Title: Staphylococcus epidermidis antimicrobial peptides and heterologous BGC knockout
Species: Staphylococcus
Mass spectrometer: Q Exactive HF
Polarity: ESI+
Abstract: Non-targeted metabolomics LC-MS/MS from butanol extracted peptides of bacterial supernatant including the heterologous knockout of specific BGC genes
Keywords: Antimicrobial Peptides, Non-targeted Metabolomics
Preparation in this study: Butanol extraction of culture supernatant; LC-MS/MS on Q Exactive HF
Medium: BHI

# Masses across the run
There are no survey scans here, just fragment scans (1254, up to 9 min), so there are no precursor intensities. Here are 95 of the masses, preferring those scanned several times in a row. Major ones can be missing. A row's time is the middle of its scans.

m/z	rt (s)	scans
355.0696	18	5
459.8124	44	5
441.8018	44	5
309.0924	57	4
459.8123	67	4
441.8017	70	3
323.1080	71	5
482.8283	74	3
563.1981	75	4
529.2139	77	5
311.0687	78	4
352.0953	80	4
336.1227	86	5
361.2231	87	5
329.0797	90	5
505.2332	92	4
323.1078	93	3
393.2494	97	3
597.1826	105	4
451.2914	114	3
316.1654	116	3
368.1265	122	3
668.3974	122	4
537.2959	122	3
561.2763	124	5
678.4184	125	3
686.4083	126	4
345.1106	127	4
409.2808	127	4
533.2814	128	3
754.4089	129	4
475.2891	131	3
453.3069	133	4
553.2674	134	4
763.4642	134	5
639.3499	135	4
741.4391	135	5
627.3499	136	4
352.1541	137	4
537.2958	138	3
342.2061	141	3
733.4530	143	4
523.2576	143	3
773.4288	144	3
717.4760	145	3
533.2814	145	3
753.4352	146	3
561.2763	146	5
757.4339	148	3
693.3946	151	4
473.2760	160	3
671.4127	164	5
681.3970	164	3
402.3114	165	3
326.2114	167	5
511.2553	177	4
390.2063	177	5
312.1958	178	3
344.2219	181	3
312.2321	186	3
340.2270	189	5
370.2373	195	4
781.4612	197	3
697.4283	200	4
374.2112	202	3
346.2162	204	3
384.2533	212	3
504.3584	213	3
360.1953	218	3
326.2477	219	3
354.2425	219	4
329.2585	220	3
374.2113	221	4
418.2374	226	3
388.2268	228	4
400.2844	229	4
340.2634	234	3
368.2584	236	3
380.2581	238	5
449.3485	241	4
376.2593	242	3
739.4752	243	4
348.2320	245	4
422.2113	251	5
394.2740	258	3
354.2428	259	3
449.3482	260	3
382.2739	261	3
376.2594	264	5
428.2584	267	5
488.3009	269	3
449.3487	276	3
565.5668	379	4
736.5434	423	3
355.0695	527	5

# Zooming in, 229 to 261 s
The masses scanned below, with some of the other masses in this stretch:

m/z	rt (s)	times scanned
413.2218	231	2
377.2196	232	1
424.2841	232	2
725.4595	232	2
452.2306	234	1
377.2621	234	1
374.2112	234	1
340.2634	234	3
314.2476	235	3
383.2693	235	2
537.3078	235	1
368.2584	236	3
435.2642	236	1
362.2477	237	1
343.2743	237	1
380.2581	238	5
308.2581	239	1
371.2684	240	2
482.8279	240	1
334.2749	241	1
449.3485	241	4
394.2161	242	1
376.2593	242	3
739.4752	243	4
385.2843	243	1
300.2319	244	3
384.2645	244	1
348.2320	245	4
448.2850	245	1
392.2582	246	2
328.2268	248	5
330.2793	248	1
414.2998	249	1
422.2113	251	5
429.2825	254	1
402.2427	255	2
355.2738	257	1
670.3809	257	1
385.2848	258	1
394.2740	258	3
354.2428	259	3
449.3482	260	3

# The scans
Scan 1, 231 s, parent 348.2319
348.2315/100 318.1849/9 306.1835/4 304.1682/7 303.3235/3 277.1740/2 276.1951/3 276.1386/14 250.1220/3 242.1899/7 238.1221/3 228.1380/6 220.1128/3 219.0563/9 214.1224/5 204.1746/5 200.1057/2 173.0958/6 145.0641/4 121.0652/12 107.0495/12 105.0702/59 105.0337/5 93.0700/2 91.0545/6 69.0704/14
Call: Ion C24H30NO+, likely [M+H]+ of C24H29NO; structure open. (p = 0.81).
Peaks:
m/z 69.0704 C5H9+
m/z 91.0545 C7H7+
m/z 105.0337 C7H5O+
m/z 105.0702 C8H9+
m/z 107.0495 C7H7O+
m/z 121.0652 C8H9O+
m/z 173.0958 C12H13O+
m/z 204.1746 C14H22N+
m/z 214.1224 C14H16NO+
m/z 220.1128 C16H14N+
m/z 228.1380 C15H18NO+
m/z 276.1386 C19H18NO+ loss of C5H12
m/z 348.2315 precursor

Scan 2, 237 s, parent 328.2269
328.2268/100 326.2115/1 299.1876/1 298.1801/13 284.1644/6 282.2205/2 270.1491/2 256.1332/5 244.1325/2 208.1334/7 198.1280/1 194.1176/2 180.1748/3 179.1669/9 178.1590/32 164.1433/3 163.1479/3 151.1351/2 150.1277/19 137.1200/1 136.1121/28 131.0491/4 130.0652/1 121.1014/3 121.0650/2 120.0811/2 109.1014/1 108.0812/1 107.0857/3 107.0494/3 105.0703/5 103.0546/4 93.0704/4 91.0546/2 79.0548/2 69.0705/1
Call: Ion formula C21H30NO2+; adduct and structure open. (p = 1.00).
Peaks:
m/z 69.0705 C5H9+
m/z 79.0548 C6H7+
m/z 91.0546 C7H7+
m/z 93.0704 C7H9+
m/z 103.0546 C8H7+
m/z 105.0703 C8H9+
m/z 107.0494 C7H7O+
m/z 107.0857 C8H11+
m/z 109.1014 C8H13+
m/z 120.0811 C8H10N+
m/z 121.0650 C8H9O+
m/z 121.1014 C9H13+
m/z 130.0652 C9H8N+
m/z 131.0491 C9H7O+
m/z 136.1121 C9H14N+
m/z 150.1277 C10H16N+
m/z 163.1479 C12H19+
m/z 164.1433 C11H18N+
m/z 178.1590 C12H20N+
m/z 180.1748 C12H22N+
m/z 194.1176 C11H16NO2+
m/z 198.1280 C14H16N+
m/z 208.1334 C12H18NO2+
m/z 256.1332 C16H18NO2+ loss of C5H12
m/z 270.1491 C17H20NO2+ loss of C4H10
m/z 284.1644 C18H22NO2+ loss of C3H8
m/z 298.1801 C19H24NO2+ loss of C2H6
m/z 328.2268 precursor

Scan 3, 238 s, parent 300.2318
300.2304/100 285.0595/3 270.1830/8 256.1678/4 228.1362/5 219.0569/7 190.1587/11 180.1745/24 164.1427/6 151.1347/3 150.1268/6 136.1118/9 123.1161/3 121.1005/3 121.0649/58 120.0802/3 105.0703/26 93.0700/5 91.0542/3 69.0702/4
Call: Low-mass fragments fit 121.0649 C8H9O+, 105.0703 C8H9+, 93.0700 C7H9+, 91.0542 C7H7+, 69.0702 C5H9+. No formula scored well. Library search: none.

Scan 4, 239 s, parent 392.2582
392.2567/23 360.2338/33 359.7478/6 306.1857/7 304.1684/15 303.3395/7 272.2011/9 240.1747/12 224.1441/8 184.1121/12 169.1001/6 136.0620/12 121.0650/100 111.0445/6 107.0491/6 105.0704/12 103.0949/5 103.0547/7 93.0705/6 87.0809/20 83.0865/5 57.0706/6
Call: Ion formula probably C26H34NO2+. (p = 0.83).
Peaks:
m/z 57.0706 C4H9+
m/z 83.0865 C6H11+
m/z 87.0809 C5H11O+
m/z 93.0705 C7H9+
m/z 103.0547 C8H7+
m/z 105.0704 C8H9+
m/z 107.0491 C7H7O+
m/z 111.0445 C6H7O2+
m/z 121.0650 C8H9O+
m/z 184.1121 C13H14N+
m/z 224.1441 C16H18N+
m/z 240.1747 C17H22N+
m/z 272.2011 C18H26NO+
m/z 306.1857 C21H24NO+ loss of C5H10O
m/z 360.2338 C25H30NO+ loss of CH4O
m/z 392.2567 precursor

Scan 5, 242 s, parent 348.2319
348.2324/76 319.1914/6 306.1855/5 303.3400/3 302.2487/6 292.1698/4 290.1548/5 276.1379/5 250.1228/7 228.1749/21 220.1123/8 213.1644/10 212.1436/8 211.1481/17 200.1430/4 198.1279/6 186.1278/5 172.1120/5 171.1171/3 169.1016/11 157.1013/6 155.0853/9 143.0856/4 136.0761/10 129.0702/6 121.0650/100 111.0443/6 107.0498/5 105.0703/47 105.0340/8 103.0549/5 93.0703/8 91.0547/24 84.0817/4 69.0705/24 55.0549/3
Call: Ion formula C24H30NO+; adduct and structure open. (p = 1.00).
Peaks:
m/z 69.0705 C5H9+
m/z 91.0547 C7H7+
m/z 93.0703 C7H9+
m/z 103.0549 C8H7+
m/z 105.0340 C7H5O+
m/z 105.0703 C8H9+
m/z 107.0498 C7H7O+
m/z 121.0650 C8H9O+
m/z 129.0702 C10H9+
m/z 136.0761 C8H10NO+
m/z 143.0856 C11H11+
m/z 155.0853 C12H11+
m/z 157.1013 C12H13+
m/z 169.1016 C13H13+
m/z 172.1120 C12H14N+
m/z 186.1278 C13H16N+
m/z 198.1279 C14H16N+
m/z 211.1481 C16H19+
m/z 212.1436 C15H18N+
m/z 213.1644 C16H21+
m/z 220.1123 C16H14N+
m/z 228.1749 C16H22N+
m/z 250.1228 C17H16NO+ loss of C7H14
m/z 290.1548 C20H20NO+ loss of C4H10
m/z 306.1855 C21H24NO+ loss of C3H6
m/z 348.2324 precursor

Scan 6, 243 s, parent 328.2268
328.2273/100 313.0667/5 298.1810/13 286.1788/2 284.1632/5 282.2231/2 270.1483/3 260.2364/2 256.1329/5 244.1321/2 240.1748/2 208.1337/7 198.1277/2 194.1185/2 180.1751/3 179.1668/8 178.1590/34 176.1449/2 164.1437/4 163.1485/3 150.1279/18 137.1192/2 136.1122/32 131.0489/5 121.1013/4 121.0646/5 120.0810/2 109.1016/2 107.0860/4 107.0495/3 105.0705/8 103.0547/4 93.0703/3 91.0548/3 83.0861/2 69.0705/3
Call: Ion C21H30NO2+, likely [M+H]+ of C21H29NO2; structure open. (p = 0.91).
Peaks:
m/z 69.0705 C5H9+
m/z 83.0861 C6H11+
m/z 91.0548 C7H7+
m/z 93.0703 C7H9+
m/z 103.0547 C8H7+
m/z 105.0705 C8H9+
m/z 107.0495 C7H7O+
m/z 107.0860 C8H11+
m/z 109.1016 C8H13+
m/z 120.0810 C8H10N+
m/z 121.0646 C8H9O+
m/z 121.1013 C9H13+
m/z 131.0489 C9H7O+
m/z 136.1122 C9H14N+
m/z 150.1279 C10H16N+
m/z 163.1485 C12H19+
m/z 164.1437 C11H18N+
m/z 178.1590 C12H20N+
m/z 180.1751 C12H22N+
m/z 194.1185 C11H16NO2+
m/z 198.1277 C14H16N+
m/z 208.1337 C12H18NO2+
m/z 240.1748 C17H22N+ loss of C4H8O2
m/z 256.1329 C16H18NO2+ loss of C5H12
m/z 282.2231 C20H28N+ loss of CH2O2
m/z 298.1810 C19H24NO2+ loss of C2H6
m/z 328.2273 precursor

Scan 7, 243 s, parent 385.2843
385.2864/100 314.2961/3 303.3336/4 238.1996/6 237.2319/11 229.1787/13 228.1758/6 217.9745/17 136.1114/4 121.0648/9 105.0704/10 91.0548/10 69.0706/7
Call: Ion formula probably C24H37N2O2+. Another ion of the same compound would help confirm this.

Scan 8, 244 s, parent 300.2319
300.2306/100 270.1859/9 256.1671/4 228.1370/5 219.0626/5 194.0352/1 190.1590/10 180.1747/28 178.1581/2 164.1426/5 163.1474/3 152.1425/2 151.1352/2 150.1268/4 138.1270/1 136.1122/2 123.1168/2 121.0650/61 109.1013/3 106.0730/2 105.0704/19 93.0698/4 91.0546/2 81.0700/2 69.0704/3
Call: Ranked ion formulas (unconfirmed): C20H30NO+, score 0.85. Under C20H30NO+: peaks explained: 270.1859 C18H24NO+, 190.1590 C13H20N+, 180.1747 C12H22N+, 121.0650 C8H9O+, 109.1013 C8H13+, 105.0704 C8H9+, 93.0698 C7H9+, 69.0704 C5H9+. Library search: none.

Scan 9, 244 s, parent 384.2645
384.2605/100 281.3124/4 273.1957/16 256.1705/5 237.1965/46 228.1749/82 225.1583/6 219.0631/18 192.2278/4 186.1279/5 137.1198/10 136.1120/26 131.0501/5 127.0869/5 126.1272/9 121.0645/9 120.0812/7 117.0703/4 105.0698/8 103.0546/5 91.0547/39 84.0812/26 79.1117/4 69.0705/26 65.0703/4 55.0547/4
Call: Low-mass fragments fit 136.1120 C9H14N+, 127.0869 C6H11N2O+, 120.0812 C8H10N+, 117.0703 C9H9+, 105.0698 C8H9+, 103.0546 C8H7+, 91.0547 C7H7+, 84.0812 C5H10N+, 69.0705 C5H9+. Often a marker: 91.0547 (benzyl or tropylium), 84.0812 (lysine or pipecolate immonium); isomers are possible. Ranked ion formulas (unconfirmed): C23H34N3O2+, score 0.38. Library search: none.

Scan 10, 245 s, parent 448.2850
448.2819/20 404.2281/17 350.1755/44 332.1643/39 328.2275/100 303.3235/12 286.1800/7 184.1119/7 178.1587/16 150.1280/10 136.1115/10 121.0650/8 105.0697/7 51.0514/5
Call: Low-mass fragments fit 150.1280 C10H16N+, 121.0650 C8H9O+, 105.0697 C8H9+. No formula scored well. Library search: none.

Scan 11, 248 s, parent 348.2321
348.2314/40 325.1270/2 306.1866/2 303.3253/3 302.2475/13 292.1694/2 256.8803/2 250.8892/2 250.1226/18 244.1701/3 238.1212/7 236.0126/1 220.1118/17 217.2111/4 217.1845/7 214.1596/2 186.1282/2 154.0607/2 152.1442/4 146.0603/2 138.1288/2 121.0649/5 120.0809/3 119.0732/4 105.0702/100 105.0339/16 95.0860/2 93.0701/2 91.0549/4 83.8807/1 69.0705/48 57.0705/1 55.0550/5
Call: Ion formula probably C24H30NO+. (p = 0.65).
Peaks:
m/z 55.0550 C4H7+
m/z 69.0705 C5H9+
m/z 105.0339 C7H5O+
m/z 105.0702 C8H9+
m/z 121.0649 C8H9O+
m/z 220.1118 C16H14N+
m/z 250.1226 C17H16NO+ loss of C7H14
m/z 348.2314 precursor

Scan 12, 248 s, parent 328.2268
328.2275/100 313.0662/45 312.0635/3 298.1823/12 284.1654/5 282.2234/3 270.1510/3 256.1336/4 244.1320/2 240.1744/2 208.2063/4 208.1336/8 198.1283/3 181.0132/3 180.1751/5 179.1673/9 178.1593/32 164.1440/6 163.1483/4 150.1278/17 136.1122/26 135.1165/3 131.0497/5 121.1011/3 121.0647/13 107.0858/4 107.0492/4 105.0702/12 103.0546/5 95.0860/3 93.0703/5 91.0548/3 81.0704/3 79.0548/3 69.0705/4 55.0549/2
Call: Ion C21H30NO2+, likely [M+H]+ of C21H29NO2; structure open. A better scan would help confirm this. (p = 0.77).
Peaks:
m/z 55.0549 C4H7+
m/z 69.0705 C5H9+
m/z 79.0548 C6H7+
m/z 81.0704 C6H9+
m/z 91.0548 C7H7+
m/z 93.0703 C7H9+
m/z 95.0860 C7H11+
m/z 103.0546 C8H7+
m/z 105.0702 C8H9+
m/z 107.0492 C7H7O+
m/z 107.0858 C8H11+
m/z 121.0647 C8H9O+
m/z 121.1011 C9H13+
m/z 131.0497 C9H7O+
m/z 135.1165 C10H15+
m/z 136.1122 C9H14N+
m/z 150.1278 C10H16N+
m/z 163.1483 C12H19+
m/z 164.1440 C11H18N+
m/z 178.1593 C12H20N+
m/z 180.1751 C12H22N+
m/z 198.1283 C14H16N+
m/z 208.1336 C12H18NO2+
m/z 208.2063 C14H26N+
m/z 240.1744 C17H22N+ loss of C4H8O2
m/z 256.1336 C16H18NO2+ loss of C5H12
m/z 284.1654 C18H22NO2+ loss of C3H8
m/z 328.2275 precursor

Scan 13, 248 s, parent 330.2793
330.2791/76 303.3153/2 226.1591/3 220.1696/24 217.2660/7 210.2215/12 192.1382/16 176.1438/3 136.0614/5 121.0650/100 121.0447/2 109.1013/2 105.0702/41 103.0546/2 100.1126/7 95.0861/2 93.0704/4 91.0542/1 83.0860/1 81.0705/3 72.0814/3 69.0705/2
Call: Ion formula C22H36NO+; adduct and structure open. (p = 0.93).
Peaks:
m/z 93.0704 C7H9+
m/z 100.1126 C6H14N+
m/z 105.0702 C8H9+
m/z 121.0650 C8H9O+
m/z 192.1382 C12H18NO+
m/z 210.2215 C14H28N+
m/z 220.1696 C14H22NO+
m/z 330.2791 precursor

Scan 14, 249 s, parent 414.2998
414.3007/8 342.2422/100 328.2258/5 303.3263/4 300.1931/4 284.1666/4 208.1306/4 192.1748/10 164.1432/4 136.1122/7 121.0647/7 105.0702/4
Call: Ion formula probably C26H40NO3+.

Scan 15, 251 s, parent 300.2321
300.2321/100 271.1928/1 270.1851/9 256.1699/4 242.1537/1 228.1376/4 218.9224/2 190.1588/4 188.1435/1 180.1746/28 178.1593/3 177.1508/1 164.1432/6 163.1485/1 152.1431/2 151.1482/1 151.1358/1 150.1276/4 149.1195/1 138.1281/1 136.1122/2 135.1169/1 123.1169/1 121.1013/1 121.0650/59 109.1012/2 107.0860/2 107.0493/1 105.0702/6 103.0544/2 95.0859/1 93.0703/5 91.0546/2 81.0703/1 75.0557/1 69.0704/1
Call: Ion formula C20H30NO+; adduct and structure open. (p = 0.99).
Peaks:
m/z 93.0703 C7H9+
m/z 105.0702 C8H9+
m/z 121.0650 C8H9O+
m/z 150.1276 C10H16N+
m/z 164.1432 C11H18N+
m/z 178.1593 C12H20N+
m/z 180.1746 C12H22N+
m/z 190.1588 C13H20N+
m/z 256.1699 C17H22NO+ loss of C3H8
m/z 270.1851 C18H24NO+ loss of C2H6
m/z 300.2321 precursor

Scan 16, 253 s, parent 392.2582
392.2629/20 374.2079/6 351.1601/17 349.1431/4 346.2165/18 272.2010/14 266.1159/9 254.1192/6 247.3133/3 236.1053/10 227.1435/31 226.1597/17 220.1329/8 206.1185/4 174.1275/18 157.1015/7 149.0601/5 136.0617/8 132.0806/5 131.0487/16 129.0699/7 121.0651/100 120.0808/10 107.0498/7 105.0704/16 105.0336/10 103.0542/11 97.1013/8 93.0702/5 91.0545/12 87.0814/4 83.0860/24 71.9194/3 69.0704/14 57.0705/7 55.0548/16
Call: Ion C26H34NO2+, likely [M+H]+ of C26H33NO2; structure open. (p = 0.73).
Peaks:
m/z 55.0548 C4H7+
m/z 57.0705 C4H9+
m/z 69.0704 C5H9+
m/z 83.0860 C6H11+
m/z 87.0814 C5H11O+
m/z 91.0545 C7H7+
m/z 93.0702 C7H9+
m/z 97.1013 C7H13+
m/z 103.0542 C8H7+
m/z 105.0336 C7H5O+
m/z 105.0704 C8H9+
m/z 107.0498 C7H7O+
m/z 120.0808 C8H10N+
m/z 121.0651 C8H9O+
m/z 129.0699 C10H9+
m/z 131.0487 C9H7O+
m/z 132.0806 C9H10N+
m/z 149.0601 C9H9O2+
m/z 157.1015 C12H13+
m/z 174.1275 C12H16N+
m/z 220.1329 C13H18NO2+
m/z 226.1597 C16H20N+
m/z 227.1435 C16H19O+
m/z 254.1192 C16H16NO2+
m/z 272.2010 C18H26NO+
m/z 346.2165 C24H28NO+ loss of C2H6O
m/z 392.2629 precursor

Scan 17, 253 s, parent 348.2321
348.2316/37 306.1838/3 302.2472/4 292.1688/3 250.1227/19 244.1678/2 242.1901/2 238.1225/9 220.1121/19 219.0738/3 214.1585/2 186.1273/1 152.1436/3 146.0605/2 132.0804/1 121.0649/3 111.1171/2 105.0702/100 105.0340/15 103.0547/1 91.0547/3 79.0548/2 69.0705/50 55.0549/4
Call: Ion formula probably C24H30NO+. (p = 0.65).
Peaks:
m/z 55.0549 C4H7+
m/z 69.0705 C5H9+
m/z 105.0340 C7H5O+
m/z 105.0702 C8H9+
m/z 220.1121 C16H14N+
m/z 238.1225 C16H16NO+
m/z 250.1227 C17H16NO+ loss of C7H14
m/z 348.2316 precursor

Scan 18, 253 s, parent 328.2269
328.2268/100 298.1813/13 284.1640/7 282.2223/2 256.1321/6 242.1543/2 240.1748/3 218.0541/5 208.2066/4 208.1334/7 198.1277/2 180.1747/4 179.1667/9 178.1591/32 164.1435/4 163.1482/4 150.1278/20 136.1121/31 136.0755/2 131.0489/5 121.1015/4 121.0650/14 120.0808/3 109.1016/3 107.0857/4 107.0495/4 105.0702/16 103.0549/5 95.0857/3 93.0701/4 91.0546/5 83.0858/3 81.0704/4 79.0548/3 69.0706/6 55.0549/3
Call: Ion C21H30NO2+, likely [M+H]+ of C21H29NO2; structure open. (p = 0.81).
Peaks:
m/z 55.0549 C4H7+
m/z 69.0706 C5H9+
m/z 79.0548 C6H7+
m/z 81.0704 C6H9+
m/z 83.0858 C6H11+
m/z 91.0546 C7H7+
m/z 93.0701 C7H9+
m/z 95.0857 C7H11+
m/z 103.0549 C8H7+
m/z 105.0702 C8H9+
m/z 107.0495 C7H7O+
m/z 107.0857 C8H11+
m/z 109.1016 C8H13+
m/z 120.0808 C8H10N+
m/z 121.0650 C8H9O+
m/z 121.1015 C9H13+
m/z 131.0489 C9H7O+
m/z 136.0755 C8H10NO+
m/z 136.1121 C9H14N+
m/z 150.1278 C10H16N+
m/z 163.1482 C12H19+
m/z 164.1435 C11H18N+
m/z 178.1591 C12H20N+
m/z 180.1747 C12H22N+
m/z 198.1277 C14H16N+
m/z 208.1334 C12H18NO2+
m/z 208.2066 C14H26N+
m/z 240.1748 C17H22N+ loss of C4H8O2
m/z 242.1543 C16H20NO+ loss of C5H10O
m/z 282.2223 C20H28N+ loss of CH2O2
m/z 298.1813 C19H24NO2+ loss of C2H6
m/z 328.2268 precursor

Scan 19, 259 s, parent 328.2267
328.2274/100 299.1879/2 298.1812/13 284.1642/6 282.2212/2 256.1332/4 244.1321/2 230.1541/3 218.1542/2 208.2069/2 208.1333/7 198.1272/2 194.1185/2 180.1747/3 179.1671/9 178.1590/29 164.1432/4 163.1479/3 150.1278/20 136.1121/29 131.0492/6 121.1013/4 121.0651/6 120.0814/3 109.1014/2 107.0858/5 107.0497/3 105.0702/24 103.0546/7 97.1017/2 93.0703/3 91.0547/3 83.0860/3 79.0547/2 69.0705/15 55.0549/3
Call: Ion C21H30NO2+, likely [M+H]+ of C21H29NO2; structure open. (p = 0.83).
Peaks:
m/z 55.0549 C4H7+
m/z 69.0705 C5H9+
m/z 79.0547 C6H7+
m/z 83.0860 C6H11+
m/z 91.0547 C7H7+
m/z 93.0703 C7H9+
m/z 97.1017 C7H13+
m/z 103.0546 C8H7+
m/z 105.0702 C8H9+
m/z 107.0497 C7H7O+
m/z 107.0858 C8H11+
m/z 109.1014 C8H13+
m/z 120.0814 C8H10N+
m/z 121.0651 C8H9O+
m/z 121.1013 C9H13+
m/z 131.0492 C9H7O+
m/z 136.1121 C9H14N+
m/z 150.1278 C10H16N+
m/z 163.1479 C12H19+
m/z 164.1432 C11H18N+
m/z 178.1590 C12H20N+
m/z 180.1747 C12H22N+
m/z 194.1185 C11H16NO2+
m/z 208.1333 C12H18NO2+
m/z 208.2069 C14H26N+
m/z 218.1542 C14H20NO+
m/z 230.1541 C15H20NO+ loss of C6H10O
m/z 256.1332 C16H18NO2+ loss of C5H12
m/z 298.1812 C19H24NO2+ loss of C2H6
m/z 328.2274 precursor

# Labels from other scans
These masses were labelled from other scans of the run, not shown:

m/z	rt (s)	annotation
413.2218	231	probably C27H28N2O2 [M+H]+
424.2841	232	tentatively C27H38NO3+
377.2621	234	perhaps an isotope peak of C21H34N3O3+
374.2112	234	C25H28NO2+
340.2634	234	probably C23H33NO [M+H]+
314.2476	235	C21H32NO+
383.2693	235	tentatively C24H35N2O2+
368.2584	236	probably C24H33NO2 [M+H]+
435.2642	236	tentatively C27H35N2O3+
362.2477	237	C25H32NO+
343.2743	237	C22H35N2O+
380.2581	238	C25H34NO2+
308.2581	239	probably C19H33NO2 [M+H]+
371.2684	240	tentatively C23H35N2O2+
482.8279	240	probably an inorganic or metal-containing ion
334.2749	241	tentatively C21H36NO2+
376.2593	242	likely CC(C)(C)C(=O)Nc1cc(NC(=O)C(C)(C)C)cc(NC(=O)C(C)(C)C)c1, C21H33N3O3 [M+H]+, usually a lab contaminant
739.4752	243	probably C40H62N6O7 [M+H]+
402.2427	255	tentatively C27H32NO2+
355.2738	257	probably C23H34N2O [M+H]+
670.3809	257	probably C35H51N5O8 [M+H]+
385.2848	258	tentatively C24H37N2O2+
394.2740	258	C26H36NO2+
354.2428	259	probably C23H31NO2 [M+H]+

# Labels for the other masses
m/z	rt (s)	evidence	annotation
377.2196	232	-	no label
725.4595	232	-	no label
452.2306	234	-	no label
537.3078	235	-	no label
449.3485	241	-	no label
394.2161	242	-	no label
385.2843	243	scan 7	tentatively C24H37N2O2+
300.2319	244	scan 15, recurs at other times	C20H30NO+ (perhaps background, or a peak's tail)
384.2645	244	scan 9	no label
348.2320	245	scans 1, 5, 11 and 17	probably C24H29NO [M+H]+
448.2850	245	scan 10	no label
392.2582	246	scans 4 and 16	probably C26H33NO2 [M+H]+
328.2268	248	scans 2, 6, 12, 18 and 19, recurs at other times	probably C21H29NO2 [M+H]+ (perhaps background, or a peak's tail)
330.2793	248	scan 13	C22H36NO+
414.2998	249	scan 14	tentatively C26H40NO3+
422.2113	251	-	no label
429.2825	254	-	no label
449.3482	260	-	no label